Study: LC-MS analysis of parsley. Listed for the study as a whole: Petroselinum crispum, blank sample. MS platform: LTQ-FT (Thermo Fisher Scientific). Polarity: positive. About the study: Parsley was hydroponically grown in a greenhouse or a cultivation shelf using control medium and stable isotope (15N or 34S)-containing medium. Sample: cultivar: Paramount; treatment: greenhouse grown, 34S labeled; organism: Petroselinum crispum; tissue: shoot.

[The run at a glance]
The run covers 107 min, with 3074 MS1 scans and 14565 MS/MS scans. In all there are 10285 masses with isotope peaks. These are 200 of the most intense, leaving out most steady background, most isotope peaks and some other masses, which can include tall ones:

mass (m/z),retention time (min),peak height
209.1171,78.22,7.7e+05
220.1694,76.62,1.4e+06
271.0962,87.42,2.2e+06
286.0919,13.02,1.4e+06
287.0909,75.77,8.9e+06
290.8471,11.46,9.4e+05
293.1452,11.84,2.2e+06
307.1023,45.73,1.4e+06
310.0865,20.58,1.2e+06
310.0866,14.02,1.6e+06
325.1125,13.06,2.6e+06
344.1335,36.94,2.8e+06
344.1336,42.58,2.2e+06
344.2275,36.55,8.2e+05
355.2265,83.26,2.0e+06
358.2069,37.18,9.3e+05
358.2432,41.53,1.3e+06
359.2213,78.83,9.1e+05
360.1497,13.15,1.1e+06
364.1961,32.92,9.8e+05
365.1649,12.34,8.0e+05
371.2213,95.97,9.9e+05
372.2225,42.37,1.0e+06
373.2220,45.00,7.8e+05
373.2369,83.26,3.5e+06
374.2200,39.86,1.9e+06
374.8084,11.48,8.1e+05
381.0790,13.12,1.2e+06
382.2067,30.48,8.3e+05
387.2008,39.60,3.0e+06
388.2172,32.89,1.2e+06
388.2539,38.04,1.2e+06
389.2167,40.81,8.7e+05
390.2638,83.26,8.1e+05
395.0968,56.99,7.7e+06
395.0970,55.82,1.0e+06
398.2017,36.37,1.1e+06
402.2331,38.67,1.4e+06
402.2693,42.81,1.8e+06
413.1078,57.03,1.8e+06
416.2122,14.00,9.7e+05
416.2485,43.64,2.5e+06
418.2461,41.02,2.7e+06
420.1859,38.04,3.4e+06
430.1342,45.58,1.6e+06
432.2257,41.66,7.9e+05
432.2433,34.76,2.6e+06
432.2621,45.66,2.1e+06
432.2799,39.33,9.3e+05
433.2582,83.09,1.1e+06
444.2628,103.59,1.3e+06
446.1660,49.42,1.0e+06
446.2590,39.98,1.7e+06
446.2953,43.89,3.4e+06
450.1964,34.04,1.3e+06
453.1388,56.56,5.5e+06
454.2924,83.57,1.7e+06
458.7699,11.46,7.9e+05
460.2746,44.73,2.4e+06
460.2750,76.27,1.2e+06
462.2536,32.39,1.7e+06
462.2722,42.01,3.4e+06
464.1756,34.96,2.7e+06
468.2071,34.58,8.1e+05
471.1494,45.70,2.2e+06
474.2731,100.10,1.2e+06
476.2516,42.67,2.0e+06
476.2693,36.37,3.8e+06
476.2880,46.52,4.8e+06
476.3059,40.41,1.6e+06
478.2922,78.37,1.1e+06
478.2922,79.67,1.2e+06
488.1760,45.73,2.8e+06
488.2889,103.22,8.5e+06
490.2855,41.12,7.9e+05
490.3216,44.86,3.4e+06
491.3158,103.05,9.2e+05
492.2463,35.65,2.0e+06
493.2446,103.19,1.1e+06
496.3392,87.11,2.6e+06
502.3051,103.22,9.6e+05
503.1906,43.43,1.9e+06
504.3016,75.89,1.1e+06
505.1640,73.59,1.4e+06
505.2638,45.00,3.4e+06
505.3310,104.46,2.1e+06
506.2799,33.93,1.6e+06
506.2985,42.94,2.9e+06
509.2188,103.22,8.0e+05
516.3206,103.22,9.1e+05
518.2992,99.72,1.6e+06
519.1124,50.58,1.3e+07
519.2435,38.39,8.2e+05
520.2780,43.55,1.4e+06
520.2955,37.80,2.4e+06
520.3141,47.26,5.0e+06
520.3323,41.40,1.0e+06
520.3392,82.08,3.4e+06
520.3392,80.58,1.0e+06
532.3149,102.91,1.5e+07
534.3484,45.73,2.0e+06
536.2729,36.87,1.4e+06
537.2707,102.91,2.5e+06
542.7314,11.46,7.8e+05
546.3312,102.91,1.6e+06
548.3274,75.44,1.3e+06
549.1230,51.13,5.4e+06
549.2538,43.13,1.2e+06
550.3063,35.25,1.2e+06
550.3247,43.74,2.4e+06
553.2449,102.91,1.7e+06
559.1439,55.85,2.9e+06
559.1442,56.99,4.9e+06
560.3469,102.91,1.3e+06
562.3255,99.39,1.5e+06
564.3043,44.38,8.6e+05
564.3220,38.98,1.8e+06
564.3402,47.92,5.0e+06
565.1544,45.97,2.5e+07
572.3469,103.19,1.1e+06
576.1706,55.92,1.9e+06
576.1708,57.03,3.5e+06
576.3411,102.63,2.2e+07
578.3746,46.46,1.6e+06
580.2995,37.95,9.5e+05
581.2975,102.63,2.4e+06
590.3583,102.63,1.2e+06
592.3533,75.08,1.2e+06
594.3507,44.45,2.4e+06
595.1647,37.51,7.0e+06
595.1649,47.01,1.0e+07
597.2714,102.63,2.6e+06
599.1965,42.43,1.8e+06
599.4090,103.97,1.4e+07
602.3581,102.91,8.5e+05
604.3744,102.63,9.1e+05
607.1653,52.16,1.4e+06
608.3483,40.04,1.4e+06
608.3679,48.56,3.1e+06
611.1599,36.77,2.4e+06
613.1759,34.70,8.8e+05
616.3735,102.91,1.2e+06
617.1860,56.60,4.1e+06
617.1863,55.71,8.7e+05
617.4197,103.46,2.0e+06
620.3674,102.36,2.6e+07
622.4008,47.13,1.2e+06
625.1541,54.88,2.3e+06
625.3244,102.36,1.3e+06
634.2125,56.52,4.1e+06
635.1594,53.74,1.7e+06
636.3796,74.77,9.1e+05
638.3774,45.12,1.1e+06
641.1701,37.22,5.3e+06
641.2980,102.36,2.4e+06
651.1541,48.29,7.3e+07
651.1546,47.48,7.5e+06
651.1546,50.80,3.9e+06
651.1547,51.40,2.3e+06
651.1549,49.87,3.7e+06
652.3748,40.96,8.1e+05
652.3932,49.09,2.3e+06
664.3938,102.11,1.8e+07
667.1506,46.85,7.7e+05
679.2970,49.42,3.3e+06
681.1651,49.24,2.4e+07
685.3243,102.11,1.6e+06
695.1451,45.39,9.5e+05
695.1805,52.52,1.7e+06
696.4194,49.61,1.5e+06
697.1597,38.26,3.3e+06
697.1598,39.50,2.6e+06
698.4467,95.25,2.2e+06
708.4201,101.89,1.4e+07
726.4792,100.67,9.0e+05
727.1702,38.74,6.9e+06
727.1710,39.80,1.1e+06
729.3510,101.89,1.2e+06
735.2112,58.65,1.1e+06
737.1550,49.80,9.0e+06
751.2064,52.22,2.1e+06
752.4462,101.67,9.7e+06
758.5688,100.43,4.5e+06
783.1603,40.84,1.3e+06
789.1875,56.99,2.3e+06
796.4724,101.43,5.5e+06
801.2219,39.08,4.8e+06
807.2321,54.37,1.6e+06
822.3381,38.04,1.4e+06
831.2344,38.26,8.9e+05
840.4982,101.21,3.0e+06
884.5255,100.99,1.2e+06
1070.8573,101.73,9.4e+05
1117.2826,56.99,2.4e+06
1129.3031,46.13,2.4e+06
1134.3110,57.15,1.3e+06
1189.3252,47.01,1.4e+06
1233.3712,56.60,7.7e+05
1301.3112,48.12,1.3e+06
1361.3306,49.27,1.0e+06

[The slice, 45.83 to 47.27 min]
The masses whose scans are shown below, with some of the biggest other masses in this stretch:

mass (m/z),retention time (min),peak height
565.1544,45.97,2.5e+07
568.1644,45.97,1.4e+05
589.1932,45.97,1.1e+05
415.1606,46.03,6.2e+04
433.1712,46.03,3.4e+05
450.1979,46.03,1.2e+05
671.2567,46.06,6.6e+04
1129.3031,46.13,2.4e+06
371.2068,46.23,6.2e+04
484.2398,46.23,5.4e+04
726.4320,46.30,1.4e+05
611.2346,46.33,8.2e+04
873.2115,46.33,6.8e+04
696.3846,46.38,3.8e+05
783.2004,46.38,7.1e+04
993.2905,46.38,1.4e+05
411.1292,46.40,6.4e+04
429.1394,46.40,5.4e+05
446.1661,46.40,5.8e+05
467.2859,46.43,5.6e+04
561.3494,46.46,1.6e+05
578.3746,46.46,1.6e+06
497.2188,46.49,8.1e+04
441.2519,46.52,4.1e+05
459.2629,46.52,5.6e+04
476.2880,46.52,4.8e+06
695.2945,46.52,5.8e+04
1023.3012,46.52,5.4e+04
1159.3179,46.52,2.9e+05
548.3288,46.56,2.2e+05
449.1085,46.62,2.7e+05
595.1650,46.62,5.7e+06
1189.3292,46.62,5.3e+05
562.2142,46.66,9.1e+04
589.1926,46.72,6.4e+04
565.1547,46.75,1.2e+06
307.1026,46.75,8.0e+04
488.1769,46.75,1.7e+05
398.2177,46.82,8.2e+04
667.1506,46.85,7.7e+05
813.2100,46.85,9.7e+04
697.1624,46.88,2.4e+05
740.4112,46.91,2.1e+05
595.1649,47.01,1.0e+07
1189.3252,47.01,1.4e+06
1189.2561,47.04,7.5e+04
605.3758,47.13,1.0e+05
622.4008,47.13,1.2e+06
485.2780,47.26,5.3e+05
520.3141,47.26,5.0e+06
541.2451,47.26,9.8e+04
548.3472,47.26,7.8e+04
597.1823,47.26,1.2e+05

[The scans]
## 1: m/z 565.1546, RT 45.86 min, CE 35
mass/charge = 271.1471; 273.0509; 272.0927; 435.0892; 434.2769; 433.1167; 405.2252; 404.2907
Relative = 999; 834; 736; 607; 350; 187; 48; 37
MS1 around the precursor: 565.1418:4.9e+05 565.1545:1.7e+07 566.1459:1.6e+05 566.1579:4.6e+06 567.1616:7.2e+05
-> Best ion formula, uncertain: C26H29O14+. This scan alone may not settle the call. Much of the strong signal is not assigned to this ion.

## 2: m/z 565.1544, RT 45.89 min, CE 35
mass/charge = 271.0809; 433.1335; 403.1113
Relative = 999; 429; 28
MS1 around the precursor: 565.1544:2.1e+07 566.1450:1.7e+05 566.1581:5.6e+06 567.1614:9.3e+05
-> Best ion formula, uncertain: C26H29O14+.
Assigned peaks:
433.1335 C18H25O12+
271.0809 C12H15O7+

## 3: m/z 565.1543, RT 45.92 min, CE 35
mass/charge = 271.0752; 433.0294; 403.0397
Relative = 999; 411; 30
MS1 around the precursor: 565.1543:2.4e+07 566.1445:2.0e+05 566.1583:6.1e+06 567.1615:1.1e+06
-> Best ion formula, uncertain: C26H29O14+.
Candidates for C26H28O14 [M+H]+, with the chance of each:
CC(=O)OCC1OC(OC2=CC(=O)c3c(O)c(C)c(C)c(O)c3C2=O)C(OC(C)=O)C(OC(C)=O)C1OC(C)=O, p=0.18
not listed, p=0.82
Assigned peaks:
271.0752 C19H11O2+

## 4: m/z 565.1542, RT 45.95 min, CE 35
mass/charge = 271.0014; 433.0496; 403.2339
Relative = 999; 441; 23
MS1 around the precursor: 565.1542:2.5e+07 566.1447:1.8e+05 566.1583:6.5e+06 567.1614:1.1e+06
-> Best ion formula, uncertain: C26H29O14+. This scan alone may not settle the call.
Candidates for C26H28O14 [M+H]+, with the chance of each:
CC(=O)OCC1OC(OC2=CC(=O)c3c(O)c(C)c(C)c(O)c3C2=O)C(OC(C)=O)C(OC(C)=O)C1OC(C)=O, p=0.13
not listed, p=0.87

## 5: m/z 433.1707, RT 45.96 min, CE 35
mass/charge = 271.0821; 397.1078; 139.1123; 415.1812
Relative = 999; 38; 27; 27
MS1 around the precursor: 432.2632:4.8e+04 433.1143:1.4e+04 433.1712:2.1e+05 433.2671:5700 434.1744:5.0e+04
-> Tentative formulas, best first: C19H29O11+, score 0.85. If right, neutral C19H28O11, [M+H]+. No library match.

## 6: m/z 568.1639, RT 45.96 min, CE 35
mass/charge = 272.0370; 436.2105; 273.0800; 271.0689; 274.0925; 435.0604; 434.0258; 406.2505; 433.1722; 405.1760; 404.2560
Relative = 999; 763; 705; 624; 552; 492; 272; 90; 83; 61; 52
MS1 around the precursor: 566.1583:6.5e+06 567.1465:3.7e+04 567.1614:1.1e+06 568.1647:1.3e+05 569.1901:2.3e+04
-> Tentative formulas, best first: C29H30NO9S+, score 0.19. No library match.

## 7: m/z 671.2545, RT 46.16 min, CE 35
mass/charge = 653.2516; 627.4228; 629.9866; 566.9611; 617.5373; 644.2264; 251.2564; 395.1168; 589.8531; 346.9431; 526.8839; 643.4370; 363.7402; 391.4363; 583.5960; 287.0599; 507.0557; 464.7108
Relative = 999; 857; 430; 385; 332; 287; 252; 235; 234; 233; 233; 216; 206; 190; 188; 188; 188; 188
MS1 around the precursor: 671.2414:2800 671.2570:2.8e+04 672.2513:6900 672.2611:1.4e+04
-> Best ion formula, uncertain: C31H43O16+. Much of the strong signal is not assigned to this ion.

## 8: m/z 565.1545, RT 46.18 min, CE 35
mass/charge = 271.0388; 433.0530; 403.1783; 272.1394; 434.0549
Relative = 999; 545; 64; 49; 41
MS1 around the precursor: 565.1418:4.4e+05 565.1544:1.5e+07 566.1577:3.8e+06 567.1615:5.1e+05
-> Best ion formula, uncertain: C26H29O14+. This scan alone may not settle the call.
Candidates for C26H28O14 [M+H]+, with the chance of each:
Schaftoside, O=c1cc(-c2ccc(O)cc2)oc2c(C3OCC(O)C(O)C3O)c(O)c(C3OC(CO)C(O)C(O)C3O)c(O)c12, p=0.20
CC(=O)OCC1OC(OC2=CC(=O)c3c(O)c(C)c(C)c(O)c3C2=O)C(OC(C)=O)C(OC(C)=O)C1OC(C)=O, p=0.03
not listed, p=0.77

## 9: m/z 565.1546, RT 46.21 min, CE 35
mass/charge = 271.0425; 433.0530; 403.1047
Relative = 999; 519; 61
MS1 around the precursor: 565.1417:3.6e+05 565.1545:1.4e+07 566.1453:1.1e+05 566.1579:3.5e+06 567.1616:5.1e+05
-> Best ion formula, uncertain: C26H29O14+. This scan alone may not settle the call.

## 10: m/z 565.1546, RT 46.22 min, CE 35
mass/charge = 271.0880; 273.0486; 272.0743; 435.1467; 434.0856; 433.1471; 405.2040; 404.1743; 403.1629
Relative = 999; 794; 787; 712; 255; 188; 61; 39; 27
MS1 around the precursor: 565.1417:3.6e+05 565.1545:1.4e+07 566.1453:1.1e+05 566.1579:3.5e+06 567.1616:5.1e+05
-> The ion is C26H29O14+. This scan alone may not settle the call.

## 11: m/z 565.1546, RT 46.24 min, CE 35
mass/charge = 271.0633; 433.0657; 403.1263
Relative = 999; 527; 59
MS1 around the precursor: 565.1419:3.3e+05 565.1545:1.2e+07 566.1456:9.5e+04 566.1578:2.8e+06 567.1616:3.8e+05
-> Best ion formula, uncertain: C26H29O14+. This scan alone may not settle the call.

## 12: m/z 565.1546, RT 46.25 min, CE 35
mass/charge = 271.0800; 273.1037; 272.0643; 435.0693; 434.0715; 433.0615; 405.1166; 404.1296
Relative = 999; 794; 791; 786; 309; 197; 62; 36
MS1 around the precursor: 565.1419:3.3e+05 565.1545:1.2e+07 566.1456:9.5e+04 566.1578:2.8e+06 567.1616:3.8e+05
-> Best ion formula, uncertain: C26H29O14+.

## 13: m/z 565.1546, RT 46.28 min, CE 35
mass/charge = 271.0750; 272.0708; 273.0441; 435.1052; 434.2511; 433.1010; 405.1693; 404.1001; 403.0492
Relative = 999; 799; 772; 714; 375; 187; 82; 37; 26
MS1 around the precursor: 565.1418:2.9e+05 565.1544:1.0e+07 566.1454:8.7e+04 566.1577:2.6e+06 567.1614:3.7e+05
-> Best ion formula, uncertain: C26H29O14+.

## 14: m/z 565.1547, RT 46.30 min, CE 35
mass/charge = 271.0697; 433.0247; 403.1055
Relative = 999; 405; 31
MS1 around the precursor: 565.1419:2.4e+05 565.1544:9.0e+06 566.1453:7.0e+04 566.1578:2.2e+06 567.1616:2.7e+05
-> The ion is C26H29O14+. This scan alone may not settle the call. Much of the strong signal is not assigned to this ion.

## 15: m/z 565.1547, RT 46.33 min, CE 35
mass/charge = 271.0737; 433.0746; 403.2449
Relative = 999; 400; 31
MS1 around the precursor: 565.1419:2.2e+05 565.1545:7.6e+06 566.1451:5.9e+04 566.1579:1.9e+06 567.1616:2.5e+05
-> The ion is C26H29O14+. This scan alone may not settle the call.

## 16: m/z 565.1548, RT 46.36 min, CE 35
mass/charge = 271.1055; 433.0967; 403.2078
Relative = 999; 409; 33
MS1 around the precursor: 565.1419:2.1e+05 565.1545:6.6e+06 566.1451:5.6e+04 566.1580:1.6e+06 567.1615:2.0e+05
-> The ion is C26H29O14+. This scan alone may not settle the call. Much of the strong signal is not assigned to this ion.

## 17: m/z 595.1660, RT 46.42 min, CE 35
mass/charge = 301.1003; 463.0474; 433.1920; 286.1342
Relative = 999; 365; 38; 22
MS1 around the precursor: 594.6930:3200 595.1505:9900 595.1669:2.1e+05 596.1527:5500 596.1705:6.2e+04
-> The ion is C27H31O15+. This scan alone may not settle the call.
Assigned peaks:
301.1003 C24H13+

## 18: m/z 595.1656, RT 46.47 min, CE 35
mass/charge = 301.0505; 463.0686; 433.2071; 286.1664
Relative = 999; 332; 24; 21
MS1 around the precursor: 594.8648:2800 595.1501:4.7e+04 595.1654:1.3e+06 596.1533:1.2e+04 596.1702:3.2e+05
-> The ion is C27H31O15+.

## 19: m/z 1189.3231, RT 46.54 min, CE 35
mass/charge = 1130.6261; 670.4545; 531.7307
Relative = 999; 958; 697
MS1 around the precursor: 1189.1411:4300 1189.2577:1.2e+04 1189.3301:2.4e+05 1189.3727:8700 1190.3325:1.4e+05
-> Best ion formula, uncertain: C54H61O30+. Much of the strong signal is not assigned to this ion.

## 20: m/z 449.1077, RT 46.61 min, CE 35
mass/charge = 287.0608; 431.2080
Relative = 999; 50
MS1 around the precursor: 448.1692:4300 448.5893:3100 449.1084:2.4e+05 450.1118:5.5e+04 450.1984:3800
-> The ion is C21H21O11+.

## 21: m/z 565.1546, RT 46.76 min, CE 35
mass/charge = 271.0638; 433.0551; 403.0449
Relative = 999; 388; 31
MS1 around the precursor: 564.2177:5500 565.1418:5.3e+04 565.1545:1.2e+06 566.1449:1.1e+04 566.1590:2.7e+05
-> Best ion formula, uncertain: C26H29O14+. This scan alone may not settle the call.

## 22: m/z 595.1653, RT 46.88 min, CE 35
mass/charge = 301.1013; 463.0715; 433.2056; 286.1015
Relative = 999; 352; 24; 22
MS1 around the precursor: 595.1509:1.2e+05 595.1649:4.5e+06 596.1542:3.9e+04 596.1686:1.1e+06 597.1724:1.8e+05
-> The ion is C27H31O15+.
Assigned peaks:
463.0715 C17H19O15+
301.1013 C24H13+

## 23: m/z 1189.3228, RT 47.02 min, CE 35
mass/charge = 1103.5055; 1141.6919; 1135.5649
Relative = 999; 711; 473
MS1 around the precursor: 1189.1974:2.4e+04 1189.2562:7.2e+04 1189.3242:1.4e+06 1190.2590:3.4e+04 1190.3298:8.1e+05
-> Best ion formula, uncertain: C54H61O30+. Much of the strong signal is not assigned to this ion.

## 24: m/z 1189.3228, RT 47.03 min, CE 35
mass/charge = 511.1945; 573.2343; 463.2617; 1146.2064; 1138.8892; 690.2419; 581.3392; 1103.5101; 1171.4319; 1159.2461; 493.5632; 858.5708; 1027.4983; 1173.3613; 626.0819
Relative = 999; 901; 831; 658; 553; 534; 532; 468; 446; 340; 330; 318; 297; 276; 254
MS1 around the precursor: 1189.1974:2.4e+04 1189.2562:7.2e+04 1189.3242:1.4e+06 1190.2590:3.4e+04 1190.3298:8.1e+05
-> Best ion formula, uncertain: C54H61O30+. Much of the strong signal is not assigned to this ion.

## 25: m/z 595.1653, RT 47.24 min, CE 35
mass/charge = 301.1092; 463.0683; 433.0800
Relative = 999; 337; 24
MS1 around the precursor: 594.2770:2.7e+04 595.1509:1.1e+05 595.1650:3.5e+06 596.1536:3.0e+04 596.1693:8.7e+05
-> Best ion formula, uncertain: C27H31O15+. This scan alone may not settle the call.

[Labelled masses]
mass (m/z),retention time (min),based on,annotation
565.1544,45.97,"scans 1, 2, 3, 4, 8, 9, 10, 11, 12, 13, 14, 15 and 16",tentatively C26H29O14+ (the spectrum may be mixed)
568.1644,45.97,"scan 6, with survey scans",probably an isotope peak of 565.1544
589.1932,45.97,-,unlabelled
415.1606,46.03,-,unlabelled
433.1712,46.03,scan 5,unlabelled
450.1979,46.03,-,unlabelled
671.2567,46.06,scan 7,tentatively C31H43O16+ (the spectrum may be mixed)
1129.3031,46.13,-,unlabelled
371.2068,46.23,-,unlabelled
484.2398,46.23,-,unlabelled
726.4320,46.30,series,"probably an ethoxylated polymer, in a series 44.026 Da apart in neutral mass"
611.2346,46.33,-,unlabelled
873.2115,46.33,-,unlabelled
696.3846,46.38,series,"probably an ethoxylated polymer, in a series 44.026 Da apart in neutral mass"
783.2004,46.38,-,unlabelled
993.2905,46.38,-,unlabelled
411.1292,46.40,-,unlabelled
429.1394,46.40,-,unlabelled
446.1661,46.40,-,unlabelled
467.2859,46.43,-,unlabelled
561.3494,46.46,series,"probably an ethoxylated polymer, in a series 44.026 Da apart in neutral mass"
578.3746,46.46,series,"probably an ethoxylated polymer, in a series 44.026 Da apart in neutral mass"
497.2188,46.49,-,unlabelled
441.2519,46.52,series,"probably an ethoxylated polymer, in a series 44.026 Da apart in neutral mass"
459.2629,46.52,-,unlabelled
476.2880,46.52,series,"probably an ethoxylated polymer, in a series 44.026 Da apart in neutral mass"
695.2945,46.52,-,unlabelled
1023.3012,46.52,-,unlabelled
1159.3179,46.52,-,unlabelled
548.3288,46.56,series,"probably an ethoxylated polymer, in a series 44.026 Da apart in neutral mass"
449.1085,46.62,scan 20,probably C21H21O11+
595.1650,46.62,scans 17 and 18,probably C27H31O15+
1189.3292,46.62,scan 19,tentatively C54H61O30+ (the spectrum may be mixed)
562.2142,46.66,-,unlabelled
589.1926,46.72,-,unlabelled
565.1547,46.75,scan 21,tentatively C26H29O14+
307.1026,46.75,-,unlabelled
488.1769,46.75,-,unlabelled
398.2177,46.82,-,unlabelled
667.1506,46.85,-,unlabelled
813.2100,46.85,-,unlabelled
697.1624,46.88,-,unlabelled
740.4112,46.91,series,"probably an ethoxylated polymer, in a series 44.026 Da apart in neutral mass"
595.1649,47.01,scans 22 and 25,C27H31O15+
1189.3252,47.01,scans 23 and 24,tentatively C54H61O30+ (the spectrum may be mixed)
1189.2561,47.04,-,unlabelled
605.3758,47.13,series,"probably an ethoxylated polymer, in a series 44.026 Da apart in neutral mass"
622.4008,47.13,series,"probably an ethoxylated polymer, in a series 44.026 Da apart in neutral mass"
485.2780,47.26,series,"probably an ethoxylated polymer, in a series 44.026 Da apart in neutral mass"
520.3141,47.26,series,"probably an ethoxylated polymer, in a series 44.026 Da apart in neutral mass"
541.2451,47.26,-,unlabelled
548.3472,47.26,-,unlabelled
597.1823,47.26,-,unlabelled